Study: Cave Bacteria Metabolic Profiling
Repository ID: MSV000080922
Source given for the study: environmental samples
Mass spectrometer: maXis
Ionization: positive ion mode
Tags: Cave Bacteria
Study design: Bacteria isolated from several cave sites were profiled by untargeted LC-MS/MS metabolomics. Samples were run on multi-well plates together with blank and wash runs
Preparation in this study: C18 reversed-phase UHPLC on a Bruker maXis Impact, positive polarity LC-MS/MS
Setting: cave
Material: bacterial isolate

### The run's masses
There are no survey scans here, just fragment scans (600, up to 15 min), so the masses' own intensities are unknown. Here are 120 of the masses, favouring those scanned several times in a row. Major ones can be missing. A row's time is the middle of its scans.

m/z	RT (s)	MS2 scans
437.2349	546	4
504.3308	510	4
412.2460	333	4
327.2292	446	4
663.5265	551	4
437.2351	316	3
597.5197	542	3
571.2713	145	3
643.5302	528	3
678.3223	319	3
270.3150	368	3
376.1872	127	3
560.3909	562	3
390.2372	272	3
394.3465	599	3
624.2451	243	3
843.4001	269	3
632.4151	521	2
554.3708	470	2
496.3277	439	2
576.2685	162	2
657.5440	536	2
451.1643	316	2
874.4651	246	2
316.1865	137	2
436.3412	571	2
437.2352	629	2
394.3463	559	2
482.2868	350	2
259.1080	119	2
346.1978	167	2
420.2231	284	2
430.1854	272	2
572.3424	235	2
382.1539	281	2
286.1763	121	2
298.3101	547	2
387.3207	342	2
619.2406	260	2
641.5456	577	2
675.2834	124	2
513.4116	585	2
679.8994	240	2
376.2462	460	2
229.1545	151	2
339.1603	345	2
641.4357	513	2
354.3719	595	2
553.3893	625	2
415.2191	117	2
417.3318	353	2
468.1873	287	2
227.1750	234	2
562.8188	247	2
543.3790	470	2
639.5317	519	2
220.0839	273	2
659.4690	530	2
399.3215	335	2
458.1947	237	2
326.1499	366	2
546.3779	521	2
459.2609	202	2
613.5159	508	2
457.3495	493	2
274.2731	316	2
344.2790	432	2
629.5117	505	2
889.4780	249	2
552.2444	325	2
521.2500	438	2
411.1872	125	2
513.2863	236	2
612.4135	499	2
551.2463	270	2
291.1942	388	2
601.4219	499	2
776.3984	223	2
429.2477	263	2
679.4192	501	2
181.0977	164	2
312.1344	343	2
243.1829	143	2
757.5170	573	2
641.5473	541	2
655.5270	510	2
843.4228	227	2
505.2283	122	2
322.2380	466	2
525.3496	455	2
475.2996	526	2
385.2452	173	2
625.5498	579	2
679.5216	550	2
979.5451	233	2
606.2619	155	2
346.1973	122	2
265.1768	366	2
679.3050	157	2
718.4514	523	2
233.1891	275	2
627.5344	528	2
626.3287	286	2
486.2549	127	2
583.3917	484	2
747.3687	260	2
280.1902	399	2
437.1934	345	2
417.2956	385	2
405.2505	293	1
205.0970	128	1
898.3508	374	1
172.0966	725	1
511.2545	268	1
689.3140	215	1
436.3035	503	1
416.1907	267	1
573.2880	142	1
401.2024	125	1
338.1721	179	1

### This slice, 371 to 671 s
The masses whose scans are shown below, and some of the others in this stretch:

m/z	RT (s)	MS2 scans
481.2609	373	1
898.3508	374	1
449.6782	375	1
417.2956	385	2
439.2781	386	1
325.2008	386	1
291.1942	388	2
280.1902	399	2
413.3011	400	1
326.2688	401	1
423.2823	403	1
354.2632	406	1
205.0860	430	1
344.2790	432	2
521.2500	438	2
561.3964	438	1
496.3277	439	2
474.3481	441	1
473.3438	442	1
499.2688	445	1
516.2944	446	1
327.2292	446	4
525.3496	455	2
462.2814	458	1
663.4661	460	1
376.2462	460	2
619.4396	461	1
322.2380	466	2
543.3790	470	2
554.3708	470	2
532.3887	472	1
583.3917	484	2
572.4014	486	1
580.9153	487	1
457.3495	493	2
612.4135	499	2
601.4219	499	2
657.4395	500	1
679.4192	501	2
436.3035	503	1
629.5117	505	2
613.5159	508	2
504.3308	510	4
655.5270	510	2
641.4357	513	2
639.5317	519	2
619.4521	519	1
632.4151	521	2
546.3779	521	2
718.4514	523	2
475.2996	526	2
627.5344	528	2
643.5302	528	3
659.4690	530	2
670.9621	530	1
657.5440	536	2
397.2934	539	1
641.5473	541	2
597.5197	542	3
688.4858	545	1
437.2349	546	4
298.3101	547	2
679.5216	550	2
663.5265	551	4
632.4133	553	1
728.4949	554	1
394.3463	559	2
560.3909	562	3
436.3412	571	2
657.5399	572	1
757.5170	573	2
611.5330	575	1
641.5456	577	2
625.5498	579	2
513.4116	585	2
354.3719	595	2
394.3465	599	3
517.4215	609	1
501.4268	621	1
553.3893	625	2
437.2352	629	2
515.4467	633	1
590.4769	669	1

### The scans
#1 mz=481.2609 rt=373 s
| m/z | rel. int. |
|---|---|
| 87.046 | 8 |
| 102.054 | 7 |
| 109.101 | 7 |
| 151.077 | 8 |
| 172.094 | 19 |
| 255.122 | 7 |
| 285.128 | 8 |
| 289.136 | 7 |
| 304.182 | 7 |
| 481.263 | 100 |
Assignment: C24H38FN4O3S+ fits the precursor's mass; [M+H]+ of C24H37FN4O3S. Structure not assigned.
Peaks:
- 481.263 precursor
- 109.101 C8H13+

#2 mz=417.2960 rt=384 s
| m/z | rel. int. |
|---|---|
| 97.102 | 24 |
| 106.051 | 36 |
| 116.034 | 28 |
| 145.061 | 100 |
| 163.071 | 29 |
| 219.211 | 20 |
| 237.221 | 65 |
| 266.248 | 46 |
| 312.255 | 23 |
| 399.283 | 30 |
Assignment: Likely formula C21H40N2O6 ([M+H]+, ion C21H41N2O6+). Confidence 0.90. Likely class: Carboxylic acids and derivatives.
Peaks:
- 399.283 C21H39N2O5+ (loss of H2O)
- 312.255 C18H34NO3+
- 266.248 C17H32NO+
- 237.221 C16H29O+
- 219.211 C16H27+
- 163.071 C5H11N2O4+
- 145.061 C5H9N2O3+
- 116.034 C4H6NO3+
- 106.051 C3H8NO3+
- 97.102 C7H13+
Candidates for C21H40N2O6 [M+H]+, with the chance of each:
- CCCCCCCCCCCCCC(O)CC(=O)NCC(=O)NC(CO)C(=O)O (in silico), p=0.18
- CC(C)CCCCCCCCCCC(O)CC(=O)NCC(=O)NC(CO)C(=O)O (in silico), p=0.04
- something else, p=0.78

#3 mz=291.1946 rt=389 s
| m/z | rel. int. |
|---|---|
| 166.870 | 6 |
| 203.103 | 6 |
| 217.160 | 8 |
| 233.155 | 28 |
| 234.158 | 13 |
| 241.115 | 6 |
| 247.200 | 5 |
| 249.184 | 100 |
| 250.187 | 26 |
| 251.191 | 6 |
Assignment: Best ion formula, uncertain: C18H27O3+. Confidence 0.57.
Peaks:
- 249.184 C16H25O2+ (loss of C2H2O)
- 233.155 C15H21O2+ (loss of C3H6O)
- 217.160 C15H21O+ (loss of C3H6O2)

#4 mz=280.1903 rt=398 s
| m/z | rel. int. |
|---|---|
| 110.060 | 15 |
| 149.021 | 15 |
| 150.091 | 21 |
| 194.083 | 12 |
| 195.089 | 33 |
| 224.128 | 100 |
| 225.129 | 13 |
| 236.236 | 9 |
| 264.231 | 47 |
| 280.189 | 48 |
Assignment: Composition C16H26NO3+; not identified further. Confidence 0.98.
Peaks:
- 280.189 precursor
- 224.128 C12H18NO3+ (loss of C4H8)
- 194.083 C10H12NO3+ (loss of C6H14)
- 150.091 C9H12NO+
- 110.060 C6H8NO+

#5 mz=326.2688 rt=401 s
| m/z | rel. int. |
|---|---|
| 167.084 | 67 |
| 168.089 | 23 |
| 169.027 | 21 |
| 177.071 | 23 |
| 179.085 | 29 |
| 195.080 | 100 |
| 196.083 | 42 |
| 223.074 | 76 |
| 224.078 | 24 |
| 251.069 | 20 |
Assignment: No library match. No formula scored well.

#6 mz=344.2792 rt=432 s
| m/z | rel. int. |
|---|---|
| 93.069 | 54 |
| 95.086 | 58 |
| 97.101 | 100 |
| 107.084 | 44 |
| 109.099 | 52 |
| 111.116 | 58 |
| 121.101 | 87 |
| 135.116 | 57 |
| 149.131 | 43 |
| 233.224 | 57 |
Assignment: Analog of FA 17:1 amide of glycine; mass difference +18.0106, +H2O. Ion formula C19H38NO4+. Treat the relationship as a lead only.
Peaks:
- 233.224 C17H29+
- 149.131 C11H17+
- 135.116 C10H15+
- 121.101 C9H13+
- 111.116 C8H15+
- 107.084 C8H11+
- 97.101 C7H13+
- 95.086 C7H11+
- 93.069 C7H9+

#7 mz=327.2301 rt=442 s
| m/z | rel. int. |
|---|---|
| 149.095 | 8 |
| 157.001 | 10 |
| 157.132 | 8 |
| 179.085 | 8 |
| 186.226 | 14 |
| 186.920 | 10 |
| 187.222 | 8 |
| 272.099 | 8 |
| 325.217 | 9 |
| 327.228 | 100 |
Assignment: Composition C20H32NaO2+; not identified further. Another ion of the same compound would help confirm this.

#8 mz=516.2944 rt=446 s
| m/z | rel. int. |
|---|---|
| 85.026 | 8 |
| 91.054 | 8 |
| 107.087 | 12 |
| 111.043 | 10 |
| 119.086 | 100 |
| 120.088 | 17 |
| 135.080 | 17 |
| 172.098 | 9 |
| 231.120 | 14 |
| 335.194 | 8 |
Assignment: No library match. No formula scored well. By mass alone: 107.087 C8H11+.

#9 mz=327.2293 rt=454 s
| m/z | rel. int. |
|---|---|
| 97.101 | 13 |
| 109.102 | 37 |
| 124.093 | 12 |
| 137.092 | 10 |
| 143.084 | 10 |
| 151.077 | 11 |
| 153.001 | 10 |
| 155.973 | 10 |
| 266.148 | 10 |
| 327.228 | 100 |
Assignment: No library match. No formula scored well. By mass alone: 97.101 C7H13+.

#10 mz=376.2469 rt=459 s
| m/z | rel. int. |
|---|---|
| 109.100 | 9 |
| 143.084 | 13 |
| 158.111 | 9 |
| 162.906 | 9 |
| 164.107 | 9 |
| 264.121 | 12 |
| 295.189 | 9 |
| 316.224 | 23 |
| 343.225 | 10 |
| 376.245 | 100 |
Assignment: Best ion formula, uncertain: C22H34NO4+. This scan alone may not settle the call.

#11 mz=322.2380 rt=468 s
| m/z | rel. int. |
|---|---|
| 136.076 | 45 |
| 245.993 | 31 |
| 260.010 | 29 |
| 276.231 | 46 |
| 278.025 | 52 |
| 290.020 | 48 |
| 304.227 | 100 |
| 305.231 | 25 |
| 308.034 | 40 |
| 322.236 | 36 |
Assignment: Composition C19H32NO3+; not identified further. Much of the strong signal is not assigned to this ion.

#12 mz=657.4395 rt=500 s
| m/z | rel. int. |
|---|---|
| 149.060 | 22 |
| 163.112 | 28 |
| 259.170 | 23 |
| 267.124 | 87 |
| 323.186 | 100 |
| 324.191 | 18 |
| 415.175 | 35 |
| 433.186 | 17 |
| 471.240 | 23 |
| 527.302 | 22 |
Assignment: Tentatively CC(C)(C)c1cc(CCC(=O)OCC(CO)(CO)COC(=O)CCc2cc(C(C)(C)C)c(O)c(C(C)(C)C)c2)cc(C(C)(C)C)c1O (C39H60O8, [M+H]+). Confidence 0.63. Likely class: Benzene and substituted derivatives.
Peaks:
- 527.302 C31H43O7+
- 471.240 C27H35O7+
- 433.186 C23H29O8+
- 415.175 C23H27O7+
- 323.186 C18H27O5+
- 267.124 C14H19O5+
- 259.170 C17H23O2+
- 163.112 C11H15O+
- 149.060 C9H9O2+
Candidates for C39H60O8 [M+H]+, with the chance of each:
- CC(C)(C)c1cc(CCC(=O)OCC(CO)(CO)COC(=O)CCc2cc(C(C)(C)C)c(O)c(C(C)(C)C)c2)cc(C(C)(C)C)c1O, p=0.63
- CC(C)(C)c1cc(CCC(=O)OCC(C)(COC(=O)CCc2cc(C(C)(C)C)c(O)c(C(C)(C)C)c2)C(O)O)cc(C(C)(C)C)c1O, p=0.07
- something else, p=0.30

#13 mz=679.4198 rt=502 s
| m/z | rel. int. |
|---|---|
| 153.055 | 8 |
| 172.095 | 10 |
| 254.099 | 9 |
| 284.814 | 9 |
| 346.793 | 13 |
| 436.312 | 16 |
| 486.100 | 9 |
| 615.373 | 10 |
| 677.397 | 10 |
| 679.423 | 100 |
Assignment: Comes out with scan 12, and the two masses fit one molecule, C39H60O8, as [M+H]+ there and [M+Na]+ here. The ion is then C39H60NaO8+.

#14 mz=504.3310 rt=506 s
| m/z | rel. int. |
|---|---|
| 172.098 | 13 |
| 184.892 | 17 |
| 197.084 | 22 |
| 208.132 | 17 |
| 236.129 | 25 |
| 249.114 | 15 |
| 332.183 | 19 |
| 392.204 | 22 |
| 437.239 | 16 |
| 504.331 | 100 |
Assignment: Likely formula C27H47NO6 ([M+Na]+, ion C27H47NNaO6+). This scan alone may not settle the call. Confidence 0.81.
Peaks:
- 392.204 C19H31NNaO6+
- 332.183 C17H27NNaO4+
- 249.114 C14H17O4+
- 236.129 C13H18NO3+
- 172.098 C8H14NO3+

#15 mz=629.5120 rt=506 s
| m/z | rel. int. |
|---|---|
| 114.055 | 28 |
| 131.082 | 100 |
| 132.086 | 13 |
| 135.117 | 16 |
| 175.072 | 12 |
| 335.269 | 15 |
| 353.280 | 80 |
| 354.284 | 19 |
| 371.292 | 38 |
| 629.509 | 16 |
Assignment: Likely formula C35H68N2O7 ([M+H]+, ion C35H69N2O7+). This scan alone may not settle the call. Confidence 0.72.
Peaks:
- 629.509 precursor
- 371.292 C20H39N2O4+
- 353.280 C20H37N2O3+
- 335.269 C20H35N2O2+
- 175.072 C6H11N2O4+
- 135.117 C10H15+
- 131.082 C5H11N2O2+
- 114.055 C5H8NO2+

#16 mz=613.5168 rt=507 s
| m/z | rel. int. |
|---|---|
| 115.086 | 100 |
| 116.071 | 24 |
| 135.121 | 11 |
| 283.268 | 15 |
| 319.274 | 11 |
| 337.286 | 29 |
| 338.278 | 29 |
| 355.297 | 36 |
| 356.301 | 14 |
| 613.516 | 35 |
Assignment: Likely formula C35H68N2O6 ([M+H]+, ion C35H69N2O6+). Confidence 0.85. Likely class: Carboxylic acids and derivatives. This scan alone may not settle the call.
Peaks:
- 613.516 precursor
- 355.297 C20H39N2O3+
- 319.274 C20H35N2O+
- 116.071 C5H10NO2+
- 115.086 C5H11N2O+
Candidates for C35H68N2O6 [M+H]+, with the chance of each:
- CC(C)CCCCCCCCCC(O)CC(=O)OC(CCCCCCCCCC(C)C)CC(=O)NC(CCCN)C(=O)O (in silico), p=0.11
- something else, p=0.89

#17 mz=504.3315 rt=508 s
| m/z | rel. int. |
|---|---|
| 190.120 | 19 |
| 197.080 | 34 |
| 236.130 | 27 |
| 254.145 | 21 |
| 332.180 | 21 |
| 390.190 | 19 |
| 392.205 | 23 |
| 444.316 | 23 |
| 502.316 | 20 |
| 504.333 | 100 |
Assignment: Likely formula C27H47NO6 ([M+Na]+, ion C27H47NNaO6+). This scan alone may not settle the call. Confidence 0.79.
Peaks:
- 504.333 precursor
- 444.316 C27H42NO4+
- 392.205 C19H31NNaO6+
- 390.190 C19H29NNaO6+
- 332.180 C17H27NNaO4+
- 236.130 C13H18NO3+
- 190.120 C10H17NNaO+

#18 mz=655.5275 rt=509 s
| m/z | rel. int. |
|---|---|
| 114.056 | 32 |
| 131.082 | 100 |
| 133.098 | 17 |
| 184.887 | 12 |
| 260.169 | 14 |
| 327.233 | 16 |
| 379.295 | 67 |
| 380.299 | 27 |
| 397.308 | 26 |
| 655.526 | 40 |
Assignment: Likely formula C37H70N2O7 ([M+H]+, ion C37H71N2O7+). This scan alone may not settle the call. Confidence 0.75.
Peaks:
- 655.526 precursor
- 397.308 C22H41N2O4+
- 379.295 C22H39N2O3+
- 327.233 C22H31O2+
- 133.098 C5H13N2O2+
- 131.082 C5H11N2O2+
- 114.056 C5H8NO2+

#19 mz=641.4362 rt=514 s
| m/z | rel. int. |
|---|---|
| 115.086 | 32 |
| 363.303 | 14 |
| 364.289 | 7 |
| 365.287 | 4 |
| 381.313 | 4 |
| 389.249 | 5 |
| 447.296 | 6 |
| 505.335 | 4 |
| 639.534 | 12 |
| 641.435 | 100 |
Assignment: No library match. No formula scored well. By mass alone: 115.086 C5H11N2O+.

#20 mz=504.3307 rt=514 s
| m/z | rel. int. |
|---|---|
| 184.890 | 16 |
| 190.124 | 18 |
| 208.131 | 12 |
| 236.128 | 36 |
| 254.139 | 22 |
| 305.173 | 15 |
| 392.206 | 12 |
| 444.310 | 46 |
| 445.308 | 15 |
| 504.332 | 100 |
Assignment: Likely formula C27H47NO6 ([M+Na]+, ion C27H47NNaO6+). This scan alone may not settle the call. Confidence 0.80.
Peaks:
- 504.332 precursor
- 392.206 C19H31NNaO6+
- 190.124 C12H16NO+

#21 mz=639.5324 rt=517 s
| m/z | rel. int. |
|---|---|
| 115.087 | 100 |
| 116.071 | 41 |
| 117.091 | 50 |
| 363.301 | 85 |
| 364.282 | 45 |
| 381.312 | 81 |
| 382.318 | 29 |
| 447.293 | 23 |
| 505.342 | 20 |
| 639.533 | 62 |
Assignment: Likely formula C37H70N2O6 ([M+H]+, ion C37H71N2O6+). Confidence 0.83. Likely class: Carboxylic acids and derivatives. This scan alone may not settle the call.
Peaks:
- 639.533 precursor
- 381.312 C22H41N2O3+
- 363.301 C22H39N2O2+
- 117.091 C6H13O2+
- 116.071 C5H10NO2+
- 115.087 C5H11N2O+

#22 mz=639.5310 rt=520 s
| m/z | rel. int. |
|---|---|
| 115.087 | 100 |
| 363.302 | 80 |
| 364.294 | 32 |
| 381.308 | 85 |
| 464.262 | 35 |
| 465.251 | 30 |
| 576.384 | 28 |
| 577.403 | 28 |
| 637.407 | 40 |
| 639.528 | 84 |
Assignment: Likely formula C37H70N2O6 ([M+H]+, ion C37H71N2O6+). Confidence 0.90. Likely class: Carboxylic acids and derivatives. This scan alone may not settle the call.
Peaks:
- 639.528 precursor
- 381.308 C22H41N2O3+
- 363.302 C22H39N2O2+
- 115.087 C5H11N2O+

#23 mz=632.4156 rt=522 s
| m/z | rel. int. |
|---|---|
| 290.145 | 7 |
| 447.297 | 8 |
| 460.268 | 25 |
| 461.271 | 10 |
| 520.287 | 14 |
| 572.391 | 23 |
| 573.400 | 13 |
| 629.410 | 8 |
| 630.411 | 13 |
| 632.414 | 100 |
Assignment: Best ion formula, uncertain: C34H59NNaO8+. This scan alone may not settle the call. Confidence 0.73.
Peaks:
- 632.414 precursor
- 572.391 C32H55NNaO6+ (loss of C2H4O2)
- 520.287 C26H43NNaO8+
- 460.268 C24H39NNaO6+

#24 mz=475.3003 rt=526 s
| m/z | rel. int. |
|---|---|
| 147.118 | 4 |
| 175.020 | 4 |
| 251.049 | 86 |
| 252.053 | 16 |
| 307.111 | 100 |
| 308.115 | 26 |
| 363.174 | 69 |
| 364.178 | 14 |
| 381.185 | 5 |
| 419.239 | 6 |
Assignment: Likely formula C28H43O4P ([M+H]+, ion C28H44O4P+). Confidence 0.87. Likely class: Organic phosphoric acids and derivatives.
Peaks:
- 419.239 C24H36O4P+ (loss of C4H8)
- 363.174 C20H28O4P+
- 307.111 C16H20O4P+
- 147.118 C11H15+

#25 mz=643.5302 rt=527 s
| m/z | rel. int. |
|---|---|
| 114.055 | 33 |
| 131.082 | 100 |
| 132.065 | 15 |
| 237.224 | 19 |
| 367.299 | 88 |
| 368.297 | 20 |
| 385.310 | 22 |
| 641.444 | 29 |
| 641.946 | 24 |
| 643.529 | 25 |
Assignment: Likely formula C36H70N2O7 ([M+H]+, ion C36H71N2O7+). Confidence 0.83.
Peaks:
- 643.529 precursor
- 385.310 C21H41N2O4+
- 367.299 C21H39N2O3+
- 237.224 C16H29O+
- 132.065 C5H10NO3+
- 131.082 C5H11N2O2+
- 114.055 C5H8NO2+

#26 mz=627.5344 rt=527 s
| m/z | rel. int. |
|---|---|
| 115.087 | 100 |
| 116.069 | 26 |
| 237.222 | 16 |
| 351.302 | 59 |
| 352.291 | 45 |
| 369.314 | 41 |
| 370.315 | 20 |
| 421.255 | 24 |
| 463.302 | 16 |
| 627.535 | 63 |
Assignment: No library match. No formula scored well. By mass alone: 116.069 C5H10NO2+, 115.087 C5H11N2O+.

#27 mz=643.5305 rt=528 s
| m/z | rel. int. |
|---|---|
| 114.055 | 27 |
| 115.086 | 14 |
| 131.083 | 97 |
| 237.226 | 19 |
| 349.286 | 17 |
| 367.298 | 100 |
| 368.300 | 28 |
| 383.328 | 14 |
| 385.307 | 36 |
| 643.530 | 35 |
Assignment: Likely formula C36H70N2O7 ([M+H]+, ion C36H71N2O7+). Confidence 0.82.
Peaks:
- 643.530 precursor
- 385.307 C21H41N2O4+
- 383.328 C22H43N2O3+
- 367.298 C21H39N2O3+
- 131.083 C5H11N2O2+
- 115.086 C5H11N2O+
- 114.055 C5H8NO2+

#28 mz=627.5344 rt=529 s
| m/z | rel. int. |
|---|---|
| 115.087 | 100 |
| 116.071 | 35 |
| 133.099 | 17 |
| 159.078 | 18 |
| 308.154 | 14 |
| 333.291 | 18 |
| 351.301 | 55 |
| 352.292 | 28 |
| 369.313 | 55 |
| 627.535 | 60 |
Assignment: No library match. No formula scored well. By mass alone: 116.071 C5H10NO2+, 115.087 C5H11N2O+.

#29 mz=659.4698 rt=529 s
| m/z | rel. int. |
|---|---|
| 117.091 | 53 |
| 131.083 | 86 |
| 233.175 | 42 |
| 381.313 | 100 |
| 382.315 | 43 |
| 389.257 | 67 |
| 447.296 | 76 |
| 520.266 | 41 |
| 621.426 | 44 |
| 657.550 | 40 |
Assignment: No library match. No formula scored well.

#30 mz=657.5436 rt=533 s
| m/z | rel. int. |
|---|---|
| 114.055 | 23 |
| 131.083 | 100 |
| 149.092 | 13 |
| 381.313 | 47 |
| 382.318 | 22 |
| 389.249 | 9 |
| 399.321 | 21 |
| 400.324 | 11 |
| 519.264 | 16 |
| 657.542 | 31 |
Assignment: Best ion formula, uncertain: C37H73N2O7+. Confidence 0.81.
Peaks:
- 657.542 precursor
- 399.321 C22H43N2O4+
- 381.313 C22H41N2O3+
- 149.092 C5H13N2O3+
- 131.083 C5H11N2O2+
- 114.055 C5H8NO2+

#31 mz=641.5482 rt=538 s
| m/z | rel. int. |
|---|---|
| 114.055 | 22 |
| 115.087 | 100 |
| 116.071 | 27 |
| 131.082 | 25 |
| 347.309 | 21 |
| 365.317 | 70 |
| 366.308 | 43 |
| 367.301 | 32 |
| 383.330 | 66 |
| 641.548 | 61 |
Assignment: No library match. No formula scored well. By mass alone: 116.071 C5H10NO2+, 115.087 C5H11N2O+.

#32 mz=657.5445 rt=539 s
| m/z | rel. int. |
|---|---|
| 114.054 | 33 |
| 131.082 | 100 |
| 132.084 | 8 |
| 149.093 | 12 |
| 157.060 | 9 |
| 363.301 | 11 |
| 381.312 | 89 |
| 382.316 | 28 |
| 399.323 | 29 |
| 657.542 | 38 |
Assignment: Best ion formula, uncertain: C37H73N2O7+. Confidence 0.81.
Peaks:
- 657.542 precursor
- 399.323 C22H43N2O4+
- 381.312 C22H41N2O3+
- 157.060 C6H9N2O3+
- 149.093 C5H13N2O3+
- 131.082 C5H11N2O2+
- 114.054 C5H8NO2+

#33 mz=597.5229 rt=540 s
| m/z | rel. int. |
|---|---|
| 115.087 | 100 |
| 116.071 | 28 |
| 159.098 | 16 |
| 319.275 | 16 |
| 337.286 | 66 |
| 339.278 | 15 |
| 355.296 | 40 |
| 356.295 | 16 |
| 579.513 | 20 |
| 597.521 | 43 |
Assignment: [M+H]+ of C35H68N2O5; a weak lead is CCCCCCCCCCCCCCC(=O)OC(CCCCCCC)CCCCCCC(=O)NC(CCCN)C(=O)O or something close to it. Confidence 0.69. Likely class: Carboxylic acids and derivatives. This scan alone may not settle the call.
Peaks:
- 597.521 precursor
- 579.513 C35H67N2O4+ (loss of H2O)
- 355.296 C20H39N2O3+
- 337.286 C20H37N2O2+
- 319.275 C20H35N2O+
- 116.071 C5H10NO2+
- 115.087 C5H11N2O+
Candidates for C35H68N2O5 [M+H]+, with the chance of each:
- CCCCCCCCCCCCCCC(=O)OC(CCCCCCC)CCCCCCC(=O)NC(CCCN)C(=O)O, p=0.11
- 5-amino-2-(9-decanoyloxyicosanoylamino)pentanoic acid, CCCCCCCCCCCC(CCCCCCCC(=O)NC(CCCN)C(=O)O)OC(=O)CCCCCCCCC, p=0.05
- 5-amino-2-(7-icosanoyloxydecanoylamino)pentanoic acid, CCCCCCCCCCCCCCCCCCCC(=O)OC(CCC)CCCCCC(=O)NC(CCCN)C(=O)O, p=0.03
- 5-amino-2-(9-dodecanoyloxyoctadecanoylamino)pentanoic acid, CCCCCCCCCCCC(=O)OC(CCCCCCCCC)CCCCCCCC(=O)NC(CCCN)C(=O)O, p=0.03
- something else, p=0.78

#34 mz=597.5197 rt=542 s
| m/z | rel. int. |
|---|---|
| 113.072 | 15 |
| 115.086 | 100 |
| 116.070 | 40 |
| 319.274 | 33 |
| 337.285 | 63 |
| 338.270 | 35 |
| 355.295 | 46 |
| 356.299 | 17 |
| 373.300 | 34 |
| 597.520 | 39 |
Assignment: [M+H]+ of C35H68N2O5; probably CCCCCCCCCCCCCCC(=O)OC(CCCCCCC)CCCCCCC(=O)NC(CCCN)C(=O)O or a near isomer. Confidence 0.74. Likely class: Carboxylic acids and derivatives.
Peaks:
- 597.520 precursor
- 355.295 C20H39N2O3+
- 338.270 C20H36NO3+
- 337.285 C20H37N2O2+
- 319.274 C20H35N2O+
- 116.070 C5H10NO2+
- 115.086 C5H11N2O+
- 113.072 C5H9N2O+
Candidates for C35H68N2O5 [M+H]+, with the chance of each:
- CCCCCCCCCCCCCCC(=O)OC(CCCCCCC)CCCCCCC(=O)NC(CCCN)C(=O)O, p=0.15
- 5-amino-2-(9-decanoyloxyicosanoylamino)pentanoic acid, CCCCCCCCCCCC(CCCCCCCC(=O)NC(CCCN)C(=O)O)OC(=O)CCCCCCCCC, p=0.07
- 5-amino-2-(7-icosanoyloxydecanoylamino)pentanoic acid, CCCCCCCCCCCCCCCCCCCC(=O)OC(CCC)CCCCCC(=O)NC(CCCN)C(=O)O, p=0.04
- 5-amino-2-(9-dodecanoyloxyoctadecanoylamino)pentanoic acid, CCCCCCCCCCCC(=O)OC(CCCCCCCCC)CCCCCCCC(=O)NC(CCCN)C(=O)O, p=0.04
- something else, p=0.70

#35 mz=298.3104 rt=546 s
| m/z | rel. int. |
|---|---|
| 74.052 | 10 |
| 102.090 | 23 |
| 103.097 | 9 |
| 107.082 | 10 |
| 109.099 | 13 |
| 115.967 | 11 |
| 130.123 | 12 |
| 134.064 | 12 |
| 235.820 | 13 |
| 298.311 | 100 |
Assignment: Best ion formula, uncertain: C19H40NO+.

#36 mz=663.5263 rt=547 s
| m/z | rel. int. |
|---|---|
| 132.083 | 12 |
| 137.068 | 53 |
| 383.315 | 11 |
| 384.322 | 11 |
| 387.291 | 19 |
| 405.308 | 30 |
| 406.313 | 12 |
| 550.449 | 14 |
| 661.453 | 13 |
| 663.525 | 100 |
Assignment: Best ion formula, uncertain: C37H72N2NaO6+. Another ion of the same compound would help confirm this. Confidence 0.72.
Peaks:
- 663.525 precursor
- 405.308 C22H42N2NaO3+
- 387.291 C23H40NaO3+
- 384.322 C24H43NNaO+
- 137.068 C5H10N2NaO+

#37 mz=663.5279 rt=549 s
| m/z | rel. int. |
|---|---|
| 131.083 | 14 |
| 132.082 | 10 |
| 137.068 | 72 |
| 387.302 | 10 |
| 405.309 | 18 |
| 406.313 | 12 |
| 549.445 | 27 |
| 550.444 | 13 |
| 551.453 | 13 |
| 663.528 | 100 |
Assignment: Best ion formula, uncertain: C37H72N2NaO6+. Another ion of the same compound would help confirm this. Confidence 0.67.
Peaks:
- 663.528 precursor
- 406.313 C21H44NO6+
- 405.309 C22H42N2NaO3+
- 387.302 C22H40N2NaO2+
- 137.068 C5H10N2NaO+
- 132.082 C9H10N+

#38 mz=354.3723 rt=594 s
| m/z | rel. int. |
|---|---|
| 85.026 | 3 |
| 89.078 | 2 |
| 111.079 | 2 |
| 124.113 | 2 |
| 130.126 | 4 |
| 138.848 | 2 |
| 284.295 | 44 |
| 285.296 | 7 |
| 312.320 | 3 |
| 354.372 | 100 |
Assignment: Likely formula C23H47NO ([M+H]+, ion C23H48NO+). Confidence 0.93.
Peaks:
- 354.372 precursor
- 284.295 C18H38NO+ (loss of C5H10)
- 124.113 C8H14N+
- 111.079 C7H11O+
Candidates for C23H47NO [M+H]+, with the chance of each:
- amylamine-C18:0, CCCCCCCCCCCCCCCCCC(=O)NCCCCC, p=0.13
- N-(3-methylbutyl)octadecanamide, CCCCCCCCCCCCCCCCCC(=O)NCCC(C)C, p=0.04
- something else, p=0.83

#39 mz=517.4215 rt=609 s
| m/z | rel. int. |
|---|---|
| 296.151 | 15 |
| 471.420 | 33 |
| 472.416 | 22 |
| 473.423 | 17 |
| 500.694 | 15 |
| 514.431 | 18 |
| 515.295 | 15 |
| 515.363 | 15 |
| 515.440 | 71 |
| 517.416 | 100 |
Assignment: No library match. No formula scored well. Losses from the precursor: CH2O2 to 471.420.

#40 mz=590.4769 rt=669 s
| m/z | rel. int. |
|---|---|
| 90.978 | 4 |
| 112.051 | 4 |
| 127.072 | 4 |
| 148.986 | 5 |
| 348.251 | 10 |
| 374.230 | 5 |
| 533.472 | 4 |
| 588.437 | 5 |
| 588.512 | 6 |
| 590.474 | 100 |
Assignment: Best ion formula, uncertain: C34H65NNaO5+. Another ion of the same compound would help confirm this.

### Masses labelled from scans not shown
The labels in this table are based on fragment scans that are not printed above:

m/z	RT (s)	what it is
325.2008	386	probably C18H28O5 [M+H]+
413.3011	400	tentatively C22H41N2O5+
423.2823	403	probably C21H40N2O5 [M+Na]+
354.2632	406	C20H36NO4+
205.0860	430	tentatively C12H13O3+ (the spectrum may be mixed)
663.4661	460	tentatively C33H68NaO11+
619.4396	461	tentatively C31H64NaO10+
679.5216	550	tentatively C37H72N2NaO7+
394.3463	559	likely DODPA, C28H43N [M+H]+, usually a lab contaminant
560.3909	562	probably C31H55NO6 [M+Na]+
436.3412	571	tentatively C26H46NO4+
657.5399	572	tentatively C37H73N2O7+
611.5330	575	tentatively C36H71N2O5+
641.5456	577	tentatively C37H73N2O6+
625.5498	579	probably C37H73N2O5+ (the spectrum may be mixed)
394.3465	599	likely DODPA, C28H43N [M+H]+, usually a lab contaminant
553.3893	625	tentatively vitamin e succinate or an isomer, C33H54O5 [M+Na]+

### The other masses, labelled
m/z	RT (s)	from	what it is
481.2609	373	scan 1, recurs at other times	probably C24H37FN4O3S [M+H]+ (perhaps background, or a peak's tail)
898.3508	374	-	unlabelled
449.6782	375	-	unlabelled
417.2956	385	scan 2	probably C21H40N2O6 [M+H]+
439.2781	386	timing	probably [M+Na]+ of the molecule that gives 417.2956 (C21H40N2O6)
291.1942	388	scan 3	tentatively C18H27O3+
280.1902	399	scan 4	C16H26NO3+
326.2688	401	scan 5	unlabelled
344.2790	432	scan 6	C19H38NO4+
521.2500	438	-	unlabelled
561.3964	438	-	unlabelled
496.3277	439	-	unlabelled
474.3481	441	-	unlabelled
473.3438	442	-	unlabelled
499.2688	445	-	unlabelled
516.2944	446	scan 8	unlabelled
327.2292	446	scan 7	probably C20H32NaO2+
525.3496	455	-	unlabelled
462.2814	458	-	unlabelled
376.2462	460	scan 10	tentatively C22H34NO4+
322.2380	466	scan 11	probably C19H32NO3+ (the spectrum may be mixed)
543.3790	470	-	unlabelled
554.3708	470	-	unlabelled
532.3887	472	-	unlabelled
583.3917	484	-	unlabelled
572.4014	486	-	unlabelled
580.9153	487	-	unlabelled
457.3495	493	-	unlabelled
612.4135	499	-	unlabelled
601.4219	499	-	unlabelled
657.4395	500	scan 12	tentatively CC(C)(C)c1cc(CCC(=O)OCC(CO)(CO)COC(=O)CCc2cc(C(C)(C)C)c(O)c(C(C)(C)C)c2)cc(C(C)(C)C)c1O, C39H60O8 [M+H]+, usually a lab contaminant
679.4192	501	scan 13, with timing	probably [M+Na]+ of the molecule that gives 657.4395 (C39H60O8), usually a lab contaminant
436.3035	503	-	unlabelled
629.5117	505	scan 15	probably C35H68N2O7 [M+H]+
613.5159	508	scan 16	probably C35H68N2O6 [M+H]+
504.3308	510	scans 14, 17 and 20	probably C27H47NO6 [M+Na]+
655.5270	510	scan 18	probably C37H70N2O7 [M+H]+
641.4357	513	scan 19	unlabelled
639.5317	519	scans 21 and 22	probably C37H70N2O6 [M+H]+
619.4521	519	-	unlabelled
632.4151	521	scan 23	tentatively C34H59NNaO8+
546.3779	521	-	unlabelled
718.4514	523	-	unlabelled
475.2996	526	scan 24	probably C28H43O4P [M+H]+
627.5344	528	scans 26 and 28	unlabelled
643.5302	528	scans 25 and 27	probably C36H70N2O7 [M+H]+
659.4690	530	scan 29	unlabelled
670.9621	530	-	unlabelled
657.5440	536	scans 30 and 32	tentatively C37H73N2O7+
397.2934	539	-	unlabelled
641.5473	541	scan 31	unlabelled
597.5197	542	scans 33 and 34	likely CCCCCCCCCCCCCCC(=O)OC(CCCCCCC)CCCCCCC(=O)NC(CCCN)C(=O)O or an isomer, C35H68N2O5 [M+H]+
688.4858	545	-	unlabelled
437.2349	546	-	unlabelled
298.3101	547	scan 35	tentatively C19H40NO+
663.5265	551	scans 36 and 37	tentatively C37H72N2NaO6+
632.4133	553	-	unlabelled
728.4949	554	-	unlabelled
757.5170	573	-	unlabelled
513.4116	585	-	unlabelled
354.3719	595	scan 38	probably C23H47NO [M+H]+
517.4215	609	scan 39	unlabelled
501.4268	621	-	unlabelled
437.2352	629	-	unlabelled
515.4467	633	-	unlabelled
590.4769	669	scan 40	tentatively C34H65NNaO5+

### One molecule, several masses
- At 385 s, 2 masses probably come from one molecule, C21H40N2O6: 417.2956 [M+H]+ and 439.2781 [M+Na]+.
- At 500 s, 2 masses probably come from one molecule, tentatively CC(C)(C)c1cc(CCC(=O)OCC(CO)(CO)COC(=O)CCc2cc(C(C)(C)C)c(O)c(C(C)(C)C)c2)cc(C(C)(C)C)c1O (C39H60O8), usually a lab contaminant: 657.4395 [M+H]+ and 679.4192 [M+Na]+.